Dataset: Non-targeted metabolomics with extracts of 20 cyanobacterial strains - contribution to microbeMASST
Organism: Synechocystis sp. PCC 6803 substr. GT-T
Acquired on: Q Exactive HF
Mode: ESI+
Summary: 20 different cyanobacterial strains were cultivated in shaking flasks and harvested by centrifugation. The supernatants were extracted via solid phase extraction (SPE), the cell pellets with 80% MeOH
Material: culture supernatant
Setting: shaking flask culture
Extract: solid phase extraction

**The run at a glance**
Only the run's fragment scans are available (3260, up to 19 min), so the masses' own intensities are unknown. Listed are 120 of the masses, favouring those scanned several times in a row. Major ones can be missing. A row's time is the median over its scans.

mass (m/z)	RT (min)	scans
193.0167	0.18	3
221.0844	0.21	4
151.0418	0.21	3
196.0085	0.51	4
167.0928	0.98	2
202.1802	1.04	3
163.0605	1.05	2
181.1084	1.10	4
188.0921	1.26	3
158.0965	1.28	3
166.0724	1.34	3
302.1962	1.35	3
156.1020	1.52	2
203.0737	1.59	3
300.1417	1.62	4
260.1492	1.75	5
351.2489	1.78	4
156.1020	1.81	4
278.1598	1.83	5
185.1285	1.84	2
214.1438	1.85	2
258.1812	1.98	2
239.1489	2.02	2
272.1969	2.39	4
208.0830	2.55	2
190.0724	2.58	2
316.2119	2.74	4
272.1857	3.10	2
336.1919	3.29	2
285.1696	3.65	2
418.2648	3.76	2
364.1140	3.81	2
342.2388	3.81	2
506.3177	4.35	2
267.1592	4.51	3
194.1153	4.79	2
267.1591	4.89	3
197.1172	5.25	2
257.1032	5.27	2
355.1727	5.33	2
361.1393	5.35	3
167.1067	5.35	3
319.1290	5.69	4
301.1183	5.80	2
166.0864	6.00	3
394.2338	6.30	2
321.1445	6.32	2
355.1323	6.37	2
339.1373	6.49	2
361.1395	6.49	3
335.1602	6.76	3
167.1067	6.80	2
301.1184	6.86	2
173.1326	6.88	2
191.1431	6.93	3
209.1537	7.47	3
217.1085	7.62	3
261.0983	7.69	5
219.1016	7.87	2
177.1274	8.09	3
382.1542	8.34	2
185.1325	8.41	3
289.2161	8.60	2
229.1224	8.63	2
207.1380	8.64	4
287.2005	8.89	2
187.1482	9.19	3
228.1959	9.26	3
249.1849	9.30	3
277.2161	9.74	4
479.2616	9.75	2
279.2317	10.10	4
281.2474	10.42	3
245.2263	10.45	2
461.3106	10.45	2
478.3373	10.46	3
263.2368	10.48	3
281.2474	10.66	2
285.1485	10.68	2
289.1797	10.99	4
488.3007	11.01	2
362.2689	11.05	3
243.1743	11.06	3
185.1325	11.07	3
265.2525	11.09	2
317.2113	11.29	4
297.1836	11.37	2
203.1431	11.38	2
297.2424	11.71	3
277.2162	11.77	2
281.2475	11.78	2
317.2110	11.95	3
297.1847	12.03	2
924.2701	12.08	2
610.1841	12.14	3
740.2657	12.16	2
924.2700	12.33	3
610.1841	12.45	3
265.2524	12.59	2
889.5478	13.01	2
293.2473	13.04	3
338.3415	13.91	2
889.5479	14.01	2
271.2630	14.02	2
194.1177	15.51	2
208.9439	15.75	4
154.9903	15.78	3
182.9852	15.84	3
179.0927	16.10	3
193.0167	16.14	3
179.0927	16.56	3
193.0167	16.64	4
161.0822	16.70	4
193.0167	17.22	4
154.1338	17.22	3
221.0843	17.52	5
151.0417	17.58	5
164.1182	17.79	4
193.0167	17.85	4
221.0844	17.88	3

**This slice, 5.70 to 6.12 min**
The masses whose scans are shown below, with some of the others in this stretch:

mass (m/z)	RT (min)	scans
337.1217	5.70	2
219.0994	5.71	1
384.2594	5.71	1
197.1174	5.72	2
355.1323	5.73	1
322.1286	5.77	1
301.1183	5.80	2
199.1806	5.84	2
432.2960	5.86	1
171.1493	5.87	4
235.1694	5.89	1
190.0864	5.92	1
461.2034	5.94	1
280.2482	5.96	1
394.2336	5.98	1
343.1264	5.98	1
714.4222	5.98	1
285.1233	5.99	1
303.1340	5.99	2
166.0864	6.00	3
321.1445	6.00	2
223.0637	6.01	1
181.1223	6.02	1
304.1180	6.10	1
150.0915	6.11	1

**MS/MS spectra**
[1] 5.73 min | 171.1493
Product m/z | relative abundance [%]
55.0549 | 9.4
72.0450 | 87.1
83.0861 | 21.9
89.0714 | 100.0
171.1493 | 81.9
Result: Ion C9H19N2O+, likely [M+H]+ of C9H18N2O; structure open. Estimated probability 0.91.
Ranked candidates for C9H18N2O [M+H]+: 3-Cyclohexyl-1,1-dimethylurea, CN(C)C(=O)NC1CCCCC1 0.28 | not listed 0.72
Annotated peaks: 55.0549 C4H7+ | 72.0450 C3H6NO+ | 83.0861 C6H11+ | 89.0714 C3H9N2O+ | 171.1493 precursor

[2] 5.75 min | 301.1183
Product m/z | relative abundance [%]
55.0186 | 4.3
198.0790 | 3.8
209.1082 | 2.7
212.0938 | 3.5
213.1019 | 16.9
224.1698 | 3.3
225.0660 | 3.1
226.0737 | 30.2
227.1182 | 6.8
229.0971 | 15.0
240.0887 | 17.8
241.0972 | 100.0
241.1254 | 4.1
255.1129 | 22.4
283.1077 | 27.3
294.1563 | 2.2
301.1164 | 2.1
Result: Ion formula C16H17N2O4+; adduct and structure open. Estimated probability 1.00.
Annotated peaks: 55.0186 C3H3O+ | 213.1019 C13H13N2O+ | 226.0737 C13H10N2O2+• | 227.1182 C14H15N2O+ | 229.0971 C13H13N2O2+ | 241.0972 C14H13N2O2+ | 255.1129 C15H15N2O2+ | 283.1077 C16H15N2O3+ | 301.1164 precursor

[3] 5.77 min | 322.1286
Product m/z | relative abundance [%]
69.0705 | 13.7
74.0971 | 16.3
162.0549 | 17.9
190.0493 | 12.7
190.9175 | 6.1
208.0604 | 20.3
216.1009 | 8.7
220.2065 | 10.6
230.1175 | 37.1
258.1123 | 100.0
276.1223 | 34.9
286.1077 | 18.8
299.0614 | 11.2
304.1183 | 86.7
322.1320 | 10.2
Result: Ion C16H20NO6+, likely [M+H]+ of C16H19NO6; structure open. Estimated probability 0.97.
Annotated peaks: 69.0705 C5H9+ | 74.0971 C4H12N+ | 162.0549 C9H8NO2+ | 208.0604 C10H10NO4+ | 230.1175 C14H16NO2+ | 258.1123 C15H16NO3+ | 286.1077 C16H16NO4+ | 304.1183 C16H18NO5+ | 322.1320 precursor

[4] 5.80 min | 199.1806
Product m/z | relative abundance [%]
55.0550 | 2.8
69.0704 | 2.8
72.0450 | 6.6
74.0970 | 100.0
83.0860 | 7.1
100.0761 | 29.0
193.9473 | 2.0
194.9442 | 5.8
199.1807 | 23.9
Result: Ion C11H23N2O+, likely [M+H]+ of C11H22N2O; structure open. Estimated probability 0.96. Class: Organic carbonic acids and derivatives.
Ranked candidates for C11H22N2O [M+H]+: 3-cyclohexyl-1,1-diethylurea, CCN(CC)C(=O)NC1CCCCC1 0.20 | not listed 0.80
Annotated peaks: 72.0450 C3H6NO+ | 74.0970 C4H12N+ | 83.0860 C6H11+ | 100.0761 C5H10NO+ | 199.1807 precursor

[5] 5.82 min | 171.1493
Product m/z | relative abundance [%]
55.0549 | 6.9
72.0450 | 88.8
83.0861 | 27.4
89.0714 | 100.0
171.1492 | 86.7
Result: Ion C9H19N2O+, likely [M+H]+ of C9H18N2O; structure open. Estimated probability 0.91.
Ranked candidates for C9H18N2O [M+H]+: 3-Cyclohexyl-1,1-dimethylurea, CN(C)C(=O)NC1CCCCC1 0.28 | not listed 0.72
Annotated peaks: 55.0549 C4H7+ | 72.0450 C3H6NO+ | 83.0861 C6H11+ | 89.0714 C3H9N2O+ | 171.1492 precursor

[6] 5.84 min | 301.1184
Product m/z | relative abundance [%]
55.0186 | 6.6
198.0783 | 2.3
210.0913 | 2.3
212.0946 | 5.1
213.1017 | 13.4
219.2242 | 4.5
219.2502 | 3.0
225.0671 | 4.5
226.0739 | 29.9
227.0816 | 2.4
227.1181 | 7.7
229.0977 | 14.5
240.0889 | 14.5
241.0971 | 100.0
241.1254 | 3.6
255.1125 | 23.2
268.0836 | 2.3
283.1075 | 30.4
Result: Ion C16H17N2O4+, likely [M+H]+ of C16H16N2O4; structure open. Estimated probability 0.90.
Ranked candidates for C16H16N2O4 [M+H]+: C=CC1=C(C)C(=CC2=NC(=O)C(CCC(=O)O)=C2C)NC1=O 0.14 | not listed 0.86
Annotated peaks: 55.0186 C3H3O+ | 225.0671 C13H9N2O2+ | 226.0739 C13H10N2O2+• | 227.1181 C14H15N2O+ | 229.0977 C13H13N2O2+ | 241.0971 C14H13N2O2+ | 255.1125 C15H15N2O2+ | 283.1075 C16H15N2O3+

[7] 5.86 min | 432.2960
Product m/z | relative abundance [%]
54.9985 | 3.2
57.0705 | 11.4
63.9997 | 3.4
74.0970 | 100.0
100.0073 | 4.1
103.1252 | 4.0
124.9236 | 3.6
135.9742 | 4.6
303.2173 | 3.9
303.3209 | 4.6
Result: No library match. Tentative formulas, best first: C22H42NO7+ 0.58. If C22H42NO7+: fragments: 74.0970 C4H12N+, 57.0705 C4H9+.

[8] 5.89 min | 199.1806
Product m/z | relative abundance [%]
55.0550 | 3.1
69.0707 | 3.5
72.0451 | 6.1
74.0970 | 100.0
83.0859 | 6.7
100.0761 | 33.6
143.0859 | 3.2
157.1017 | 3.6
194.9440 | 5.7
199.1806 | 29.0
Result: Ion C11H23N2O+, likely [M+H]+ of C11H22N2O; structure open. Estimated probability 0.96. Class: Organic carbonic acids and derivatives.
Ranked candidates for C11H22N2O [M+H]+: 3-cyclohexyl-1,1-diethylurea, CCN(CC)C(=O)NC1CCCCC1 0.20 | not listed 0.80
Annotated peaks: 72.0451 C3H6NO+ | 74.0970 C4H12N+ | 83.0859 C6H11+ | 100.0761 C5H10NO+ | 199.1806 precursor

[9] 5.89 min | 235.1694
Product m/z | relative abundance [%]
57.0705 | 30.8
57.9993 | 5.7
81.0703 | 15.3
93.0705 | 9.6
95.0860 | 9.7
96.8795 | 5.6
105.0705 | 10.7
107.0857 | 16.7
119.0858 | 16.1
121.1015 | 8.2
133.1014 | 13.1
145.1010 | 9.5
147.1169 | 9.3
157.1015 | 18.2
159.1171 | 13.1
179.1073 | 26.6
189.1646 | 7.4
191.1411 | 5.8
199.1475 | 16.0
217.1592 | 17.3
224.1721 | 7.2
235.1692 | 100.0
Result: Ion formula C15H23O2+; adduct and structure open. Estimated probability 1.00.
Annotated peaks: 57.0705 C4H9+ | 81.0703 C6H9+ | 93.0705 C7H9+ | 95.0860 C7H11+ | 105.0705 C8H9+ | 107.0857 C8H11+ | 119.0858 C9H11+ | 121.1015 C9H13+ | 133.1014 C10H13+ | 145.1010 C11H13+ | 147.1169 C11H15+ | 157.1015 C12H13+ | 159.1171 C12H15+ | 179.1073 C11H15O2+ | 189.1646 C14H21+ | 217.1592 C15H21O+ | 235.1692 precursor

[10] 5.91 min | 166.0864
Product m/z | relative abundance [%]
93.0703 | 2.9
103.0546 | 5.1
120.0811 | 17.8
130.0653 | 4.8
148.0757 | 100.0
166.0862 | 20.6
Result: Ion C9H12NO2+, likely [M+H]+ of C9H11NO2; structure open. Estimated probability 0.91.
Annotated peaks: 103.0546 C8H7+ | 120.0811 C8H10N+ | 130.0653 C9H8N+ | 148.0757 C9H10NO+ | 166.0862 precursor

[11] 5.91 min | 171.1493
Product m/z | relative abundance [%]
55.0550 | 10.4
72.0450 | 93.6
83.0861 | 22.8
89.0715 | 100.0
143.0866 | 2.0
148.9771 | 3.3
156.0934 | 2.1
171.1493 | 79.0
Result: Ion C9H19N2O+, likely [M+H]+ of C9H18N2O; structure open. Estimated probability 0.91.
Ranked candidates for C9H18N2O [M+H]+: 3-Cyclohexyl-1,1-dimethylurea, CN(C)C(=O)NC1CCCCC1 0.28 | not listed 0.72
Annotated peaks: 55.0550 C4H7+ | 72.0450 C3H6NO+ | 83.0861 C6H11+ | 89.0715 C3H9N2O+ | 171.1493 precursor

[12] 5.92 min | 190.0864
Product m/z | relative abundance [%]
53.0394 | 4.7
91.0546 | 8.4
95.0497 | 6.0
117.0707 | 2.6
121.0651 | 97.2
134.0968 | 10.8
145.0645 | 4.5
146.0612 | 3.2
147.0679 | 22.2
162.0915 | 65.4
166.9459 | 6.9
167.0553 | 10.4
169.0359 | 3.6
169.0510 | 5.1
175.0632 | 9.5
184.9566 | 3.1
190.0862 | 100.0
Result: Ion formula C11H12NO2+; adduct and structure open. Estimated probability 1.00.
Annotated peaks: 53.0394 C4H5+ | 91.0546 C7H7+ | 95.0497 C6H7O+ | 121.0651 C8H9O+ | 134.0968 C9H12N+ | 145.0645 C10H9O+ | 147.0679 C9H9NO+• | 162.0915 C10H12NO+ | 190.0862 precursor

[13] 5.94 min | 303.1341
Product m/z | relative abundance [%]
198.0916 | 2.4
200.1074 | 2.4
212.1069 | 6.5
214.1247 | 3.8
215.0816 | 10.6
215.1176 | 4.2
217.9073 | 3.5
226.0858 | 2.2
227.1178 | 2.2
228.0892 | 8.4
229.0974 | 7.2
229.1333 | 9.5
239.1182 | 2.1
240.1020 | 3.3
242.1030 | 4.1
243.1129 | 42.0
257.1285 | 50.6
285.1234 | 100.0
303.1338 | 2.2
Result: Ion C16H19N2O4+, likely [M+H]+ of C16H18N2O4; structure open. Estimated probability 0.97.
Ranked candidates for C16H18N2O4 [M+H]+: C=CC1=C(C)C(=CC2=C(C)C(CCC(=O)O)C(=O)N2)NC1=O 0.26 | C=CC1=C(C)C(=O)NC1=CC1=C(C)C(CCC(=O)O)C(=O)N1 0.26 | not listed 0.48
Annotated peaks: 212.1069 C14H14NO+ | 215.0816 C12H11N2O2+ | 215.1176 C13H15N2O+ | 229.0974 C13H13N2O2+ | 229.1333 C14H17N2O+ | 243.1129 C14H15N2O2+ | 257.1285 C15H17N2O2+ | 285.1234 C16H17N2O3+ | 303.1338 precursor

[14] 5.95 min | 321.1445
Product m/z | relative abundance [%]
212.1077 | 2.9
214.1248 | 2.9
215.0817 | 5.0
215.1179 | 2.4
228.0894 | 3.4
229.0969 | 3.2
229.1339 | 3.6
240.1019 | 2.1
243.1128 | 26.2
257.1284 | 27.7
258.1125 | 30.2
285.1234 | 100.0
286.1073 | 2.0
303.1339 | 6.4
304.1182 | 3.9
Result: Ion C16H21N2O5+, likely [M+H]+ of C16H20N2O5; structure open. Estimated probability 0.89.
Annotated peaks: 215.0817 C12H11N2O2+ | 243.1128 C14H15N2O2+ | 257.1284 C15H17N2O2+ | 258.1125 C15H16NO3+ | 285.1234 C16H17N2O3+ | 303.1339 C16H19N2O4+

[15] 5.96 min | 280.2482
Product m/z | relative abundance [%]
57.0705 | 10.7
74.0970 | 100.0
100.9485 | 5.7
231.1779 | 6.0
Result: Tentative composition C14H34NO4+. Estimated probability 0.59.
Annotated peaks: 57.0705 C4H9+ | 74.0970 C4H12N+

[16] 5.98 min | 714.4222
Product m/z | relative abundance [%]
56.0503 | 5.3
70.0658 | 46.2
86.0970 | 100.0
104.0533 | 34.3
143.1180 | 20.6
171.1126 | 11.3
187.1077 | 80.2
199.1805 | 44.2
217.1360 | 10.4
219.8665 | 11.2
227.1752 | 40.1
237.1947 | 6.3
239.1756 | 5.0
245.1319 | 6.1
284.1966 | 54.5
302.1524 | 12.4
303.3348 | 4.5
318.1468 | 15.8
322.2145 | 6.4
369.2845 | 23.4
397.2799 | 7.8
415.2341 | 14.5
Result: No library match. No formula scored well. By mass alone: 143.1180 C7H15N2O+, 86.0970 C5H12N+, 70.0658 C4H8N+. Possible markers: 86.0970 (leucine or isoleucine immonium), 70.0658 (proline immonium).

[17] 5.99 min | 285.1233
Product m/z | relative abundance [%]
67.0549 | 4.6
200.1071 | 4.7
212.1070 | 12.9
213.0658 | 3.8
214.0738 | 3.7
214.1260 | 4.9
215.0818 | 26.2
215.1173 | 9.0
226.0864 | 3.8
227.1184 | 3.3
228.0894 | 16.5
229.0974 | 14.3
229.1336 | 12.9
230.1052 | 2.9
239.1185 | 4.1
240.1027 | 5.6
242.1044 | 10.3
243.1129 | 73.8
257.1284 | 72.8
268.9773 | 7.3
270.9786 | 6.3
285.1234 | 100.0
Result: Appears at about the same time as scan 13, and together they fit one molecule, C16H18N2O4, as [M+H]+ there and [M+H-H2O]+ here. So this ion is probably C16H17N2O3+.
Annotated peaks: 67.0549 C5H7+ | 200.1071 C13H14NO+ | 212.1070 C14H14NO+ | 213.0658 C12H9N2O2+ | 215.0818 C12H11N2O2+ | 226.0864 C14H12NO2+ | 227.1184 C14H15N2O+ | 228.0894 C13H12N2O2+• | 229.0974 C13H13N2O2+ | 229.1336 C14H17N2O+ | 239.1185 C15H15N2O+ | 240.1027 C15H14NO2+ | 243.1129 C14H15N2O2+ | 257.1284 C15H17N2O2+ | 285.1234 precursor

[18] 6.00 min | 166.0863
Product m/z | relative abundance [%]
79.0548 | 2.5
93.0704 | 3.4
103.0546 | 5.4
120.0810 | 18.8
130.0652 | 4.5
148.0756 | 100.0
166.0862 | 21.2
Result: Ion C9H12NO2+, likely [M+H]+ of C9H11NO2; structure open. Estimated probability 0.91.
Annotated peaks: 103.0546 C8H7+ | 120.0810 C8H10N+ | 130.0652 C9H8N+ | 148.0756 C9H10NO+ | 166.0862 precursor

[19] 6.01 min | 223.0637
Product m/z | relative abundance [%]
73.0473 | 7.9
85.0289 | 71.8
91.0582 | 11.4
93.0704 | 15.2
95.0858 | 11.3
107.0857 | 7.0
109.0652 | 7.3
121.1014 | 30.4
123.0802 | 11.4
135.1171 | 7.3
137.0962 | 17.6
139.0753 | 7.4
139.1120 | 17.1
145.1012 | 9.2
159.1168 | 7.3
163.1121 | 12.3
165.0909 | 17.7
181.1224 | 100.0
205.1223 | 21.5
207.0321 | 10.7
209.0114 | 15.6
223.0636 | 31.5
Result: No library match. No formula scored well. By mass alone: 109.0652 C7H9O+, 107.0857 C8H11+, 95.0858 C7H11+, 93.0704 C7H9+, 85.0289 C4H5O2+.

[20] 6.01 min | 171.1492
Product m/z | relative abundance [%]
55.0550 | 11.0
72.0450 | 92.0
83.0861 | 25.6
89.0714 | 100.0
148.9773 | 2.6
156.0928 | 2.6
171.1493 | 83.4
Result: Ion C9H19N2O+, likely [M+H]+ of C9H18N2O; structure open. Estimated probability 0.91.
Ranked candidates for C9H18N2O [M+H]+: 3-Cyclohexyl-1,1-dimethylurea, CN(C)C(=O)NC1CCCCC1 0.28 | not listed 0.72
Annotated peaks: 55.0550 C4H7+ | 72.0450 C3H6NO+ | 83.0861 C6H11+ | 89.0714 C3H9N2O+ | 171.1493 precursor

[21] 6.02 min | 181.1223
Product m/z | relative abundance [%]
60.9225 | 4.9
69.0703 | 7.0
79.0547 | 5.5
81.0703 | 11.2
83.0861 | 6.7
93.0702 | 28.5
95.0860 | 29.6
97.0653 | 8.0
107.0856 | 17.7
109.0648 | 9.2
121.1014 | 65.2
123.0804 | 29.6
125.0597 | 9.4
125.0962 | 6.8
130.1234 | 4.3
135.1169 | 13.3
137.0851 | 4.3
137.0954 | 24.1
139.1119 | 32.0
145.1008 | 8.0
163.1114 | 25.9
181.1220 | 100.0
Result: Ion formula C11H17O2+; adduct and structure open. Estimated probability 1.00.
Annotated peaks: 69.0703 C5H9+ | 79.0547 C6H7+ | 81.0703 C6H9+ | 83.0861 C6H11+ | 93.0702 C7H9+ | 95.0860 C7H11+ | 97.0653 C6H9O+ | 107.0856 C8H11+ | 109.0648 C7H9O+ | 121.1014 C9H13+ | 123.0804 C8H11O+ | 125.0597 C7H9O2+ | 125.0962 C8H13O+ | 135.1169 C10H15+ | 139.1119 C9H15O+ | 145.1008 C11H13+ | 163.1114 C11H15O+ | 181.1220 precursor

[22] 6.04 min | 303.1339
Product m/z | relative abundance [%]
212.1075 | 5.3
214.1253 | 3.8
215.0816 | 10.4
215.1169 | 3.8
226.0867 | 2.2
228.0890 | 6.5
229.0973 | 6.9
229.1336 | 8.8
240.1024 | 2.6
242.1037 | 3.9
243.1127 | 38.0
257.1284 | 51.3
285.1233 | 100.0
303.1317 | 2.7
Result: Appears at about the same time as scan 14, and together they fit one molecule, C16H20N2O5, as [M+H]+ there and [M+H-H2O]+ here. That would make the ion C16H19N2O4+.
Ranked candidates for C16H18N2O4 [M+H]+: C=CC1=C(C)C(=CC2=C(C)C(CCC(=O)O)C(=O)N2)NC1=O 0.26 | C=CC1=C(C)C(=O)NC1=CC1=C(C)C(CCC(=O)O)C(=O)N1 0.26 | not listed 0.48
Annotated peaks: 212.1075 C14H14NO+ | 215.0816 C12H11N2O2+ | 229.0973 C13H13N2O2+ | 229.1336 C14H17N2O+ | 243.1127 C14H15N2O2+ | 257.1284 C15H17N2O2+ | 285.1233 C16H17N2O3+ | 303.1317 precursor

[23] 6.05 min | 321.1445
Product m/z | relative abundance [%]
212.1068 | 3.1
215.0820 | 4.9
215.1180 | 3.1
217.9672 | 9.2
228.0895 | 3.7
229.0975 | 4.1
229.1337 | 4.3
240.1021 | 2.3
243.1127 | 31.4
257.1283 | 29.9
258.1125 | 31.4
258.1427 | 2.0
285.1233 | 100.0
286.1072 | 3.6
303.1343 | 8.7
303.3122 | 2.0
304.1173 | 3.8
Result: Ion C16H21N2O5+, likely [M+H]+ of C16H20N2O5; structure open. Estimated probability 0.88.
Annotated peaks: 215.0820 C12H11N2O2+ | 229.0975 C13H13N2O2+ | 229.1337 C14H17N2O+ | 243.1127 C14H15N2O2+ | 257.1283 C15H17N2O2+ | 258.1125 C15H16NO3+ | 285.1233 C16H17N2O3+ | 303.1343 C16H19N2O4+

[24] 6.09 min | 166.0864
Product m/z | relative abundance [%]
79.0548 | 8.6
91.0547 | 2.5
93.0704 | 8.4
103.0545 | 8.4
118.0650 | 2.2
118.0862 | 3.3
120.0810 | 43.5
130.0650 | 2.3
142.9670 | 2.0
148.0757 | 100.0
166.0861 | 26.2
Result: Ion C9H12NO2+, likely [M+H]+ of C9H11NO2; structure open. Estimated probability 0.89.
Annotated peaks: 79.0548 C6H7+ | 93.0704 C7H9+ | 103.0545 C8H7+ | 120.0810 C8H10N+ | 148.0757 C9H10NO+ | 166.0861 precursor

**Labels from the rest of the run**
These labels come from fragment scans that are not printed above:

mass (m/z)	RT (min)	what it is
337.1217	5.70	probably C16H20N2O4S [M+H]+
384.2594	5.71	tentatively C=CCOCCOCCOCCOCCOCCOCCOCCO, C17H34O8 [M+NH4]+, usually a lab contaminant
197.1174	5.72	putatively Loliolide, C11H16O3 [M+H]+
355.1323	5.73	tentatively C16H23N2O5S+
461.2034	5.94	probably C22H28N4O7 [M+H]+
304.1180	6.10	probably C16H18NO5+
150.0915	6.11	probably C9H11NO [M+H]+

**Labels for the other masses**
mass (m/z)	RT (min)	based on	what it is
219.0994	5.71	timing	probably [M+Na]+ of the molecule that gives 197.1174 (putatively Loliolide)
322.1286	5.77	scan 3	probably C16H19NO6 [M+H]+
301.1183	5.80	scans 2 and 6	probably C16H16N2O4 [M+H]+
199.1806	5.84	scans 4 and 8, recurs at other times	probably C11H22N2O [M+H]+ (perhaps background, or a peak's tail)
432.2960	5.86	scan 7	unlabelled
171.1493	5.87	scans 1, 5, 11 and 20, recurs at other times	probably C9H18N2O [M+H]+ (perhaps background, or a peak's tail)
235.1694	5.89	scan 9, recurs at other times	C15H23O2+ (perhaps background, or a peak's tail)
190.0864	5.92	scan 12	C11H12NO2+
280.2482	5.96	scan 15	tentatively C14H34NO4+
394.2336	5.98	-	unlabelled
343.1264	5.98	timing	probably [M+Na]+ of the molecule that gives 321.1445 (C16H20N2O5)
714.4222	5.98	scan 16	unlabelled
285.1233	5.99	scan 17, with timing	probably [M+H-2H2O]+ of the molecule that gives 321.1445 (C16H20N2O5)
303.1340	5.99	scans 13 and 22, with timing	probably [M+H-H2O]+ of the molecule that gives 321.1445 (C16H20N2O5)
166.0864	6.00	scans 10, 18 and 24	probably C9H11NO2 [M+H]+
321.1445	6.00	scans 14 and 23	probably C16H20N2O5 [M+H]+
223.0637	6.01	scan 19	unlabelled
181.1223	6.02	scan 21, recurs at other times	C11H17O2+ (perhaps background, or a peak's tail)

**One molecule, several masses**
- At 5.72 min, 2 masses probably come from one molecule, putatively Loliolide (C11H16O3): 197.1174 [M+H]+ and 219.0994 [M+Na]+.
- At 6.00 min, 4 masses probably come from one molecule, C16H20N2O5: 321.1445 [M+H]+, 343.1264 [M+Na]+, 303.1340 [M+H-H2O]+ and 285.1233 [M+H-2H2O]+.